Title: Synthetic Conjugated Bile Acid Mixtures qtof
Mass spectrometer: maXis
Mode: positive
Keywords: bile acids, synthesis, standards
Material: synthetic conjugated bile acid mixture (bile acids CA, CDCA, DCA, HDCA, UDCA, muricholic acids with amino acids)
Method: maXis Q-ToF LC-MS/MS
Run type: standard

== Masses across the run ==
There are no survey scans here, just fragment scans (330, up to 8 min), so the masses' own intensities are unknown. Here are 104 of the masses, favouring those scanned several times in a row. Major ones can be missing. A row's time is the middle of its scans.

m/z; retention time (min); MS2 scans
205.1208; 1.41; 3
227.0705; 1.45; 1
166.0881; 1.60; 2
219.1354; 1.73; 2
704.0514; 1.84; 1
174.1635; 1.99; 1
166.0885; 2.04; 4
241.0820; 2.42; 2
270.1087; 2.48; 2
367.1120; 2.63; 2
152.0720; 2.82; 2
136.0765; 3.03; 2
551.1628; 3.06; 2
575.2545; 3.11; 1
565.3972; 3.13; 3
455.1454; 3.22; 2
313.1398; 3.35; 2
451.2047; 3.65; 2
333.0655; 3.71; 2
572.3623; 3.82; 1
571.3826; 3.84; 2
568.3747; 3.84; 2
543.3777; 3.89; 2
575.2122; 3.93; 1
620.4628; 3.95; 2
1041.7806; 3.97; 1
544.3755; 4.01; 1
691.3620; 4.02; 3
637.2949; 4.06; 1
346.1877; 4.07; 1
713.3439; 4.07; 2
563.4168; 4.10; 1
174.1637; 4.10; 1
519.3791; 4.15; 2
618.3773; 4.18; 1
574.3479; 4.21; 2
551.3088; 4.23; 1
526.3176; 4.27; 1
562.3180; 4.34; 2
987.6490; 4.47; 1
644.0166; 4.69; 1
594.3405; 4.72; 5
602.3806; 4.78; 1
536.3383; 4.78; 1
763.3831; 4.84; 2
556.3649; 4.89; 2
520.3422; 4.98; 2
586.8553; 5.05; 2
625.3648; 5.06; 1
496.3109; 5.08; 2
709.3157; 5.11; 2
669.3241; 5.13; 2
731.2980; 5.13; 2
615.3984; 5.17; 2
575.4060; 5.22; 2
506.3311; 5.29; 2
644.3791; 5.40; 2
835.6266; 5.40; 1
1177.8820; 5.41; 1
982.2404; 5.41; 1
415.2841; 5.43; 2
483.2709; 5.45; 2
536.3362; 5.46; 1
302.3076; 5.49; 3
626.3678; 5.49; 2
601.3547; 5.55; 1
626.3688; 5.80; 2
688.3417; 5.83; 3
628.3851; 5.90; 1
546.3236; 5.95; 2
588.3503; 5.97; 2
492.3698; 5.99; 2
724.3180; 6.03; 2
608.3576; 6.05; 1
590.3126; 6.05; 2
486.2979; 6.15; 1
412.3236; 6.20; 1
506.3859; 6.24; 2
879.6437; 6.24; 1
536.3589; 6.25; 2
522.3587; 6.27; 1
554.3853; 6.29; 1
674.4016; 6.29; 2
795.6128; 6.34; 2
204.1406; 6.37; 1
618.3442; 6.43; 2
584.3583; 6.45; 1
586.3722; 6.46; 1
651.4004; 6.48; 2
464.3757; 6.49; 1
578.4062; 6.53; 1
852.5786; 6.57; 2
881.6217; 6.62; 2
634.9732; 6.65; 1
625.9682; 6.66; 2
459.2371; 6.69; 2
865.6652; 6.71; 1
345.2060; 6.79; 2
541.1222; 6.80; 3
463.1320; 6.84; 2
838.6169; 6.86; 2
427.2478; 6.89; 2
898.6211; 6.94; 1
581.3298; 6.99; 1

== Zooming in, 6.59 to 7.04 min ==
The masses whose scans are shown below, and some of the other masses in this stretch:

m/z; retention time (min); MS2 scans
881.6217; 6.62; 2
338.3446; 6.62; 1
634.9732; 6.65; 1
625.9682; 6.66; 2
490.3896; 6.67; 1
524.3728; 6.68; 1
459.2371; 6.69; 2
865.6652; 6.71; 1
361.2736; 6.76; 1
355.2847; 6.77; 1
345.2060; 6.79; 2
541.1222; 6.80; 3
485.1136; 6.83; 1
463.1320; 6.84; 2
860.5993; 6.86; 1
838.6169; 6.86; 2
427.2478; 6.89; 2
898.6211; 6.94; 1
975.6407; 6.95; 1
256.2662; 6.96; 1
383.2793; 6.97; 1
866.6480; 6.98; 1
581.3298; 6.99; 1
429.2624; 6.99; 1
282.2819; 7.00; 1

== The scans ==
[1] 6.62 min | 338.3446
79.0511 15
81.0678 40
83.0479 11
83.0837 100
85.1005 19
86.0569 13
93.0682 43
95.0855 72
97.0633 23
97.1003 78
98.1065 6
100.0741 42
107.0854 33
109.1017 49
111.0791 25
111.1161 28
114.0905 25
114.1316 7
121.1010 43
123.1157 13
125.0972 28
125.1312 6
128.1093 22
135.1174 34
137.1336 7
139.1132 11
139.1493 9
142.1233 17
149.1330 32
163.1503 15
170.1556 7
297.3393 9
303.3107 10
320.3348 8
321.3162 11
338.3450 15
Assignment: Ion formula C22H44NO+; adduct and structure open. Estimated probability 1.00.
Peak formulas, by exact mass:
  m/z 338.3450 C22H44NO+ precursor
  m/z 321.3162 C22H41O+ (loss of NH3)
  m/z 320.3348 C22H42N+ (loss of H2O)
  m/z 170.1556 C10H20NO+
  m/z 163.1503 C12H19+
  m/z 149.1330 C11H17+
  m/z 142.1233 C8H16NO+
  m/z 139.1493 C10H19+
  m/z 139.1132 C9H15O+
  m/z 137.1336 C10H17+
  m/z 135.1174 C10H15+
  m/z 128.1093 C7H14NO+
  m/z 125.0972 C8H13O+
  m/z 121.1010 C9H13+
  m/z 114.0905 C6H12NO+
  m/z 111.1161 C8H15+
  m/z 109.1017 C8H13+
  m/z 107.0854 C8H11+
  m/z 97.1003 C7H13+
  m/z 95.0855 C7H11+
  m/z 85.1005 C6H13+
  m/z 83.0479 C5H7O+

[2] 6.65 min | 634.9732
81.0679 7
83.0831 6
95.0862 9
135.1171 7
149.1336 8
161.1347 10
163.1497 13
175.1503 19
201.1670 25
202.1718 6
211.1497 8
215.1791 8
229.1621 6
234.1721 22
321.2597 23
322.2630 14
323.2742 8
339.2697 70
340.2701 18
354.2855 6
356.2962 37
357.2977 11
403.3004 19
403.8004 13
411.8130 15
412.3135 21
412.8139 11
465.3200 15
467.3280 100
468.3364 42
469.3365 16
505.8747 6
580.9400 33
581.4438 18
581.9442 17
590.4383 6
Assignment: Neutral losses: 3 H2O to 580.9400. Small ions: 163.1497 C12H19+.

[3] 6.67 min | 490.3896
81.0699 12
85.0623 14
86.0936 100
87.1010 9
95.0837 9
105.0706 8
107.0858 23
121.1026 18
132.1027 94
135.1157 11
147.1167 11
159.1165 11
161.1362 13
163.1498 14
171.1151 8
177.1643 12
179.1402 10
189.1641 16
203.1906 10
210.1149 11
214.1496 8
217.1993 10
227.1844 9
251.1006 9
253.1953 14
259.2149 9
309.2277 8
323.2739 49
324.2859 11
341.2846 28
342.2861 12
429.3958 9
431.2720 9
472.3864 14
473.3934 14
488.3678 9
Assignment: Ion formula C30H52NO4+; adduct and structure open. Estimated probability 0.98. Class: Steroids and steroid derivatives.
Structure candidates for C30H51NO4 [M+H]+, most likely first:
  isoleucinolithocholic acid, CCC(C)C(NC(=O)CCC(C)C1CCC2C3CCC4CC(O)CCC4(C)C3CCC12C)C(=O)O 19%
  leucinolithocholic acid, CC(C)CC(NC(=O)CCC(C)C1CCC2C3CCC4CC(O)CCC4(C)C3CCC12C)C(=O)O 13%
  CC(C)C(CC(=O)O)NC(=O)CCC(C)C1CCC2C3CCC4CC(O)CCC4(C)C3CCC12C 5%
  not listed 63%
Peak formulas, by exact mass:
  m/z 472.3864 C30H50NO3+ (loss of H2O)
  m/z 341.2846 C24H37O+
  m/z 253.1953 C19H25+
  m/z 210.1149 C11H16NO3+
  m/z 189.1641 C14H21+
  m/z 177.1643 C13H21+
  m/z 163.1498 C12H19+
  m/z 159.1165 C12H15+
  m/z 147.1167 C11H15+
  m/z 132.1027 C6H14NO2+
  m/z 121.1026 C9H13+
  m/z 107.0858 C8H11+
  m/z 105.0706 C8H9+
  m/z 81.0699 C6H9+

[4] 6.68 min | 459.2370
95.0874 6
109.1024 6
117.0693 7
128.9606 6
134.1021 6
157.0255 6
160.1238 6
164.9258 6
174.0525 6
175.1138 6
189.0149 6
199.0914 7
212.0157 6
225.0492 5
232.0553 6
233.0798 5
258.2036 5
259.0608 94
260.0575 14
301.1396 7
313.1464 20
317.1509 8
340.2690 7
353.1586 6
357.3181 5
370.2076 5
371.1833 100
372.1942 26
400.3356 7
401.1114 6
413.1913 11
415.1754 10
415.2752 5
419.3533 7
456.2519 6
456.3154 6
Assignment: Best ion formula, uncertain: C24H36NaO7+. This scan alone may not settle the call. Estimated probability 0.75.
Peak formulas, by exact mass:
  m/z 415.1754 C21H28NaO7+ (loss of C3H8)
  m/z 371.1833 C20H28NaO5+ (loss of C4H8O2)
  m/z 301.1396 C16H22NaO4+
  m/z 259.0608 C12H12NaO5+
  m/z 189.0149 C8H6NaO4+
  m/z 175.1138 C12H15O+
  m/z 157.0255 C8H6NaO2+
  m/z 109.1024 C8H13+
  m/z 95.0874 C7H11+

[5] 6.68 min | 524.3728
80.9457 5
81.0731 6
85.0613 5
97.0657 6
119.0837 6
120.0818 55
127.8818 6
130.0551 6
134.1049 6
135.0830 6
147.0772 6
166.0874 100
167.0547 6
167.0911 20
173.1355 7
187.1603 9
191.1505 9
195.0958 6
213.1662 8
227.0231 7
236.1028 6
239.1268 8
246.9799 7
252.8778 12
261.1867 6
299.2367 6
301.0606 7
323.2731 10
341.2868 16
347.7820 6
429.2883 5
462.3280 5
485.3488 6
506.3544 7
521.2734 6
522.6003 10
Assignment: Best ion formula, uncertain: C33H50NO4+. Estimated probability 0.60.
Peak formulas, by exact mass:
  m/z 341.2868 C24H37O+
  m/z 323.2731 C24H35+
  m/z 299.2367 C21H31O+
  m/z 261.1867 C17H25O2+
  m/z 239.1268 C13H19O4+
  m/z 213.1662 C16H21+
  m/z 166.0874 C9H12NO2+
  m/z 135.0830 C9H11O+
  m/z 120.0818 C8H10N+
  m/z 97.0657 C6H9O+

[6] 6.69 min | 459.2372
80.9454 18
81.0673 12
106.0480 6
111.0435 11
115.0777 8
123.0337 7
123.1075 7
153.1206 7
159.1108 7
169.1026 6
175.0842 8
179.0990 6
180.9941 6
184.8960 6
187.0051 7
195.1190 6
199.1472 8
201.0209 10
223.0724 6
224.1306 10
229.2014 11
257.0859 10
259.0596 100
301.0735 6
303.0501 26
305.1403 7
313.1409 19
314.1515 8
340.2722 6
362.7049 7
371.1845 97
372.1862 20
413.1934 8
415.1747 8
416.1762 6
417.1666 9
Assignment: Best ion formula, uncertain: C24H36NaO7+. This scan alone may not settle the call. Estimated probability 0.75.
Peak formulas, by exact mass:
  m/z 415.1747 C21H28NaO7+ (loss of C3H8)
  m/z 413.1934 C22H30NaO6+ (loss of C2H6O)
  m/z 313.1409 C17H22NaO4+
  m/z 303.0501 C13H12NaO7+
  m/z 259.0596 C12H12NaO5+
  m/z 223.0724 C13H12NaO2+
  m/z 195.1190 C15H15+
  m/z 169.1026 C13H13+
  m/z 115.0777 C6H11O2+

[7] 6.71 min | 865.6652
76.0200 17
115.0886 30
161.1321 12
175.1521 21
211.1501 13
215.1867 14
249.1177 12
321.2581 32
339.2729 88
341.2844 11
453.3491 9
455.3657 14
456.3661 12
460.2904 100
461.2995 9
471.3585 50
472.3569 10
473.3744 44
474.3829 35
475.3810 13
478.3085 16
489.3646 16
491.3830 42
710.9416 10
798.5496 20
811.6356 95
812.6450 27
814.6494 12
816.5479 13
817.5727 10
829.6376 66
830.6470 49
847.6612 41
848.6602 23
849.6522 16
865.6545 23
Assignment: Neutral losses: H2O to 847.6612, 3 H2O to 811.6356. Small ions: 115.0886 C5H11N2O+.

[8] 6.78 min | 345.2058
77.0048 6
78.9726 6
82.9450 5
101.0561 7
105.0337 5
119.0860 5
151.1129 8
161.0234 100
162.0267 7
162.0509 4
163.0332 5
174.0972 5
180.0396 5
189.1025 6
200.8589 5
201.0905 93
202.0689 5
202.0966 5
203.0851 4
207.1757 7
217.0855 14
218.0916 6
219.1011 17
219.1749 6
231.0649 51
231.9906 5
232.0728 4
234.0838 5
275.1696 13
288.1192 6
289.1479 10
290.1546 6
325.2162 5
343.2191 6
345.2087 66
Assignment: Best ion formula, uncertain: C21H29O4+. This scan alone may not settle the call. Estimated probability 0.77.
Peak formulas, by exact mass:
  m/z 345.2087 C21H29O4+ precursor
  m/z 289.1479 C17H21O4+ (loss of C4H8)
  m/z 231.0649 C13H11O4+
  m/z 219.1749 C15H23O+
  m/z 219.1011 C13H15O3+
  m/z 217.0855 C13H13O3+
  m/z 207.1757 C14H23O+
  m/z 201.0905 C13H13O2+
  m/z 161.0234 C9H5O3+
  m/z 151.1129 C10H15O+
  m/z 119.0860 C9H11+
  m/z 105.0337 C7H5O+

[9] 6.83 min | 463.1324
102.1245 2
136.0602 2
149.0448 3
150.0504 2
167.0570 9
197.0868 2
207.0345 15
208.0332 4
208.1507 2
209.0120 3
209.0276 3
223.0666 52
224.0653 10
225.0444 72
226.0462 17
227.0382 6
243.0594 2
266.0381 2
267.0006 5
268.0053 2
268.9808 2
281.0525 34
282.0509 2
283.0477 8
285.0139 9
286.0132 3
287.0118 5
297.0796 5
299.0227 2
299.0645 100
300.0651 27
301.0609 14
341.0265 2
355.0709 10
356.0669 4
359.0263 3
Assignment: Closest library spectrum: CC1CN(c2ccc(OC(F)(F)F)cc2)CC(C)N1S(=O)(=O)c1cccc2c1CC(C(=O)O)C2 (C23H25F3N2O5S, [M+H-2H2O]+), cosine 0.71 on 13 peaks; too weak to name it.

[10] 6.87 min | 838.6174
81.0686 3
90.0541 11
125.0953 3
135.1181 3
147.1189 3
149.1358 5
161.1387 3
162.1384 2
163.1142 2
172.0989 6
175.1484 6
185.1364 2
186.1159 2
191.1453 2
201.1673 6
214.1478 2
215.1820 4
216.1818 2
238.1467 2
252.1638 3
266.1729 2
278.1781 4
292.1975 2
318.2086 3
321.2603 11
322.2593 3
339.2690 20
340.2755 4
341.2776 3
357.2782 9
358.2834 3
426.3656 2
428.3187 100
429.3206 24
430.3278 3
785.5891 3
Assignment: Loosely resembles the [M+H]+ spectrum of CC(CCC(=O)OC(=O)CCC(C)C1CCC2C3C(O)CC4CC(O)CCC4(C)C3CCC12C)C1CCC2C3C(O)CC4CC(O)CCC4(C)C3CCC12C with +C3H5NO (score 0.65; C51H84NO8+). Small ions: 90.0541 C3H8NO2+.

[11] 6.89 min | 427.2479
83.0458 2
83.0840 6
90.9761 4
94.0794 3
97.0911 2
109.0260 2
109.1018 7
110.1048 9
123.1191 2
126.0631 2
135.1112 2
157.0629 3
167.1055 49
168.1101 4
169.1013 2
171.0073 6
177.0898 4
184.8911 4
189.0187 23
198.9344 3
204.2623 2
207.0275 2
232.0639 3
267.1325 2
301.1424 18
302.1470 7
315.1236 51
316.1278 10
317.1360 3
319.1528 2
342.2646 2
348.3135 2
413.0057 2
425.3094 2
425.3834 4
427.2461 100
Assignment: C24H36NaO5+; most likely C24H36O5 as [M+Na]+. No structure assigned. Estimated probability 0.92. Class: Benzene and substituted derivatives.
Structure candidates for C24H36O5 [M+Na]+, most likely first:
  CCCCC(CC)COC(=O)c1ccccc1C(=O)OCC(CC)CCC(C)=O (in silico) 8%
  2-O-octanoyl 1-O-octyl benzene-1,2-dicarboxylate, CCCCCCCCOC(=O)c1ccccc1C(=O)OC(=O)CCCCCCC 5%
  not listed 87%
Peak formulas, by exact mass:
  m/z 427.2461 C24H36NaO5+ precursor
  m/z 317.1360 C16H22NaO5+
  m/z 315.1236 C16H20NaO5+
  m/z 207.0275 C8H8NaO5+
  m/z 177.0898 C9H14NaO2+
  m/z 167.1055 C8H16NaO2+
  m/z 157.0629 C9H10NaO+
  m/z 123.1191 C9H15+
  m/z 109.1018 C8H13+
  m/z 83.0458 C3H8NaO+

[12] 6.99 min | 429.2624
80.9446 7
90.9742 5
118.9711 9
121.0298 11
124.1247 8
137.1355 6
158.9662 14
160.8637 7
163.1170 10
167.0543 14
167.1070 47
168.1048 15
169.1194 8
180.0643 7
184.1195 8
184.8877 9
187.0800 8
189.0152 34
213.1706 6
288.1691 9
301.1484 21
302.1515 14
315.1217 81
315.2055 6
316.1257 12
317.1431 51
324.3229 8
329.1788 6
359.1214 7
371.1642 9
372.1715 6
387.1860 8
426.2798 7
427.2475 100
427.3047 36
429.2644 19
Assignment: C24H38NaO5+; most likely C24H38O5 as [M+Na]+. No structure assigned.

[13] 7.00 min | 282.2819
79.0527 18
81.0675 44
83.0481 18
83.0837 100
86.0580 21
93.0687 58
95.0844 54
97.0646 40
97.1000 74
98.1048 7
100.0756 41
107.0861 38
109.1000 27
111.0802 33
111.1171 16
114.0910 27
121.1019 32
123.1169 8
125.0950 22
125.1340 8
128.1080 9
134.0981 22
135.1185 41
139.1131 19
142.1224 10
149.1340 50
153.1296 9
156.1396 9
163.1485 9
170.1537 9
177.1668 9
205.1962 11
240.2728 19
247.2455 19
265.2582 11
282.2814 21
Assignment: Ion formula C18H36NO+; adduct and structure open. Estimated probability 1.00. Class: Fatty Acyls.
Peak formulas, by exact mass:
  m/z 282.2814 C18H36NO+ precursor
  m/z 247.2455 C18H31+ (loss of H2O + NH3)
  m/z 205.1962 C15H25+
  m/z 170.1537 C10H20NO+
  m/z 156.1396 C9H18NO+
  m/z 153.1296 C10H17O+
  m/z 149.1340 C11H17+
  m/z 142.1224 C8H16NO+
  m/z 139.1131 C9H15O+
  m/z 135.1185 C10H15+
  m/z 128.1080 C7H14NO+
  m/z 125.1340 C9H17+
  m/z 123.1169 C9H15+
  m/z 121.1019 C9H13+
  m/z 114.0910 C6H12NO+
  m/z 111.1171 C8H15+
  m/z 111.0802 C7H11O+
  m/z 107.0861 C8H11+
  m/z 100.0756 C5H10NO+
  m/z 97.1000 C7H13+
  m/z 97.0646 C6H9O+
  m/z 95.0844 C7H11+
  m/z 93.0687 C7H9+
  m/z 83.0481 C5H7O+

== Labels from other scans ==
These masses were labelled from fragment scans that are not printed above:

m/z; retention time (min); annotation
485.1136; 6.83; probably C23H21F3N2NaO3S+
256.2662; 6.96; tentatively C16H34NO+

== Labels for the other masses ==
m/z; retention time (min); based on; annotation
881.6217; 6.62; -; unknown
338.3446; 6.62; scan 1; C22H44NO+
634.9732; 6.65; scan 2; unknown
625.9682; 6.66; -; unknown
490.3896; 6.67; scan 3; C30H52NO4+
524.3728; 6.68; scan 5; tentatively C33H50NO4+
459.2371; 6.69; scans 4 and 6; tentatively C24H36NaO7+
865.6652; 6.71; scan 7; unknown
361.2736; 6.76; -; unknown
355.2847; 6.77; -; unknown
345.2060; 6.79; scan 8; tentatively C21H29O4+
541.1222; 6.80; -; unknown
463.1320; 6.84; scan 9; unknown
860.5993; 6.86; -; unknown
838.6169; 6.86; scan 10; unknown
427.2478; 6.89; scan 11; probably C24H36O5 [M+Na]+
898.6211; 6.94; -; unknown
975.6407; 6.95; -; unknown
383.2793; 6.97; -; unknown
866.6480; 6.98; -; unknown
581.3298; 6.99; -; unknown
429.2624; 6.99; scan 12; probably C24H38O5 [M+Na]+
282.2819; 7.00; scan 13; C18H36NO+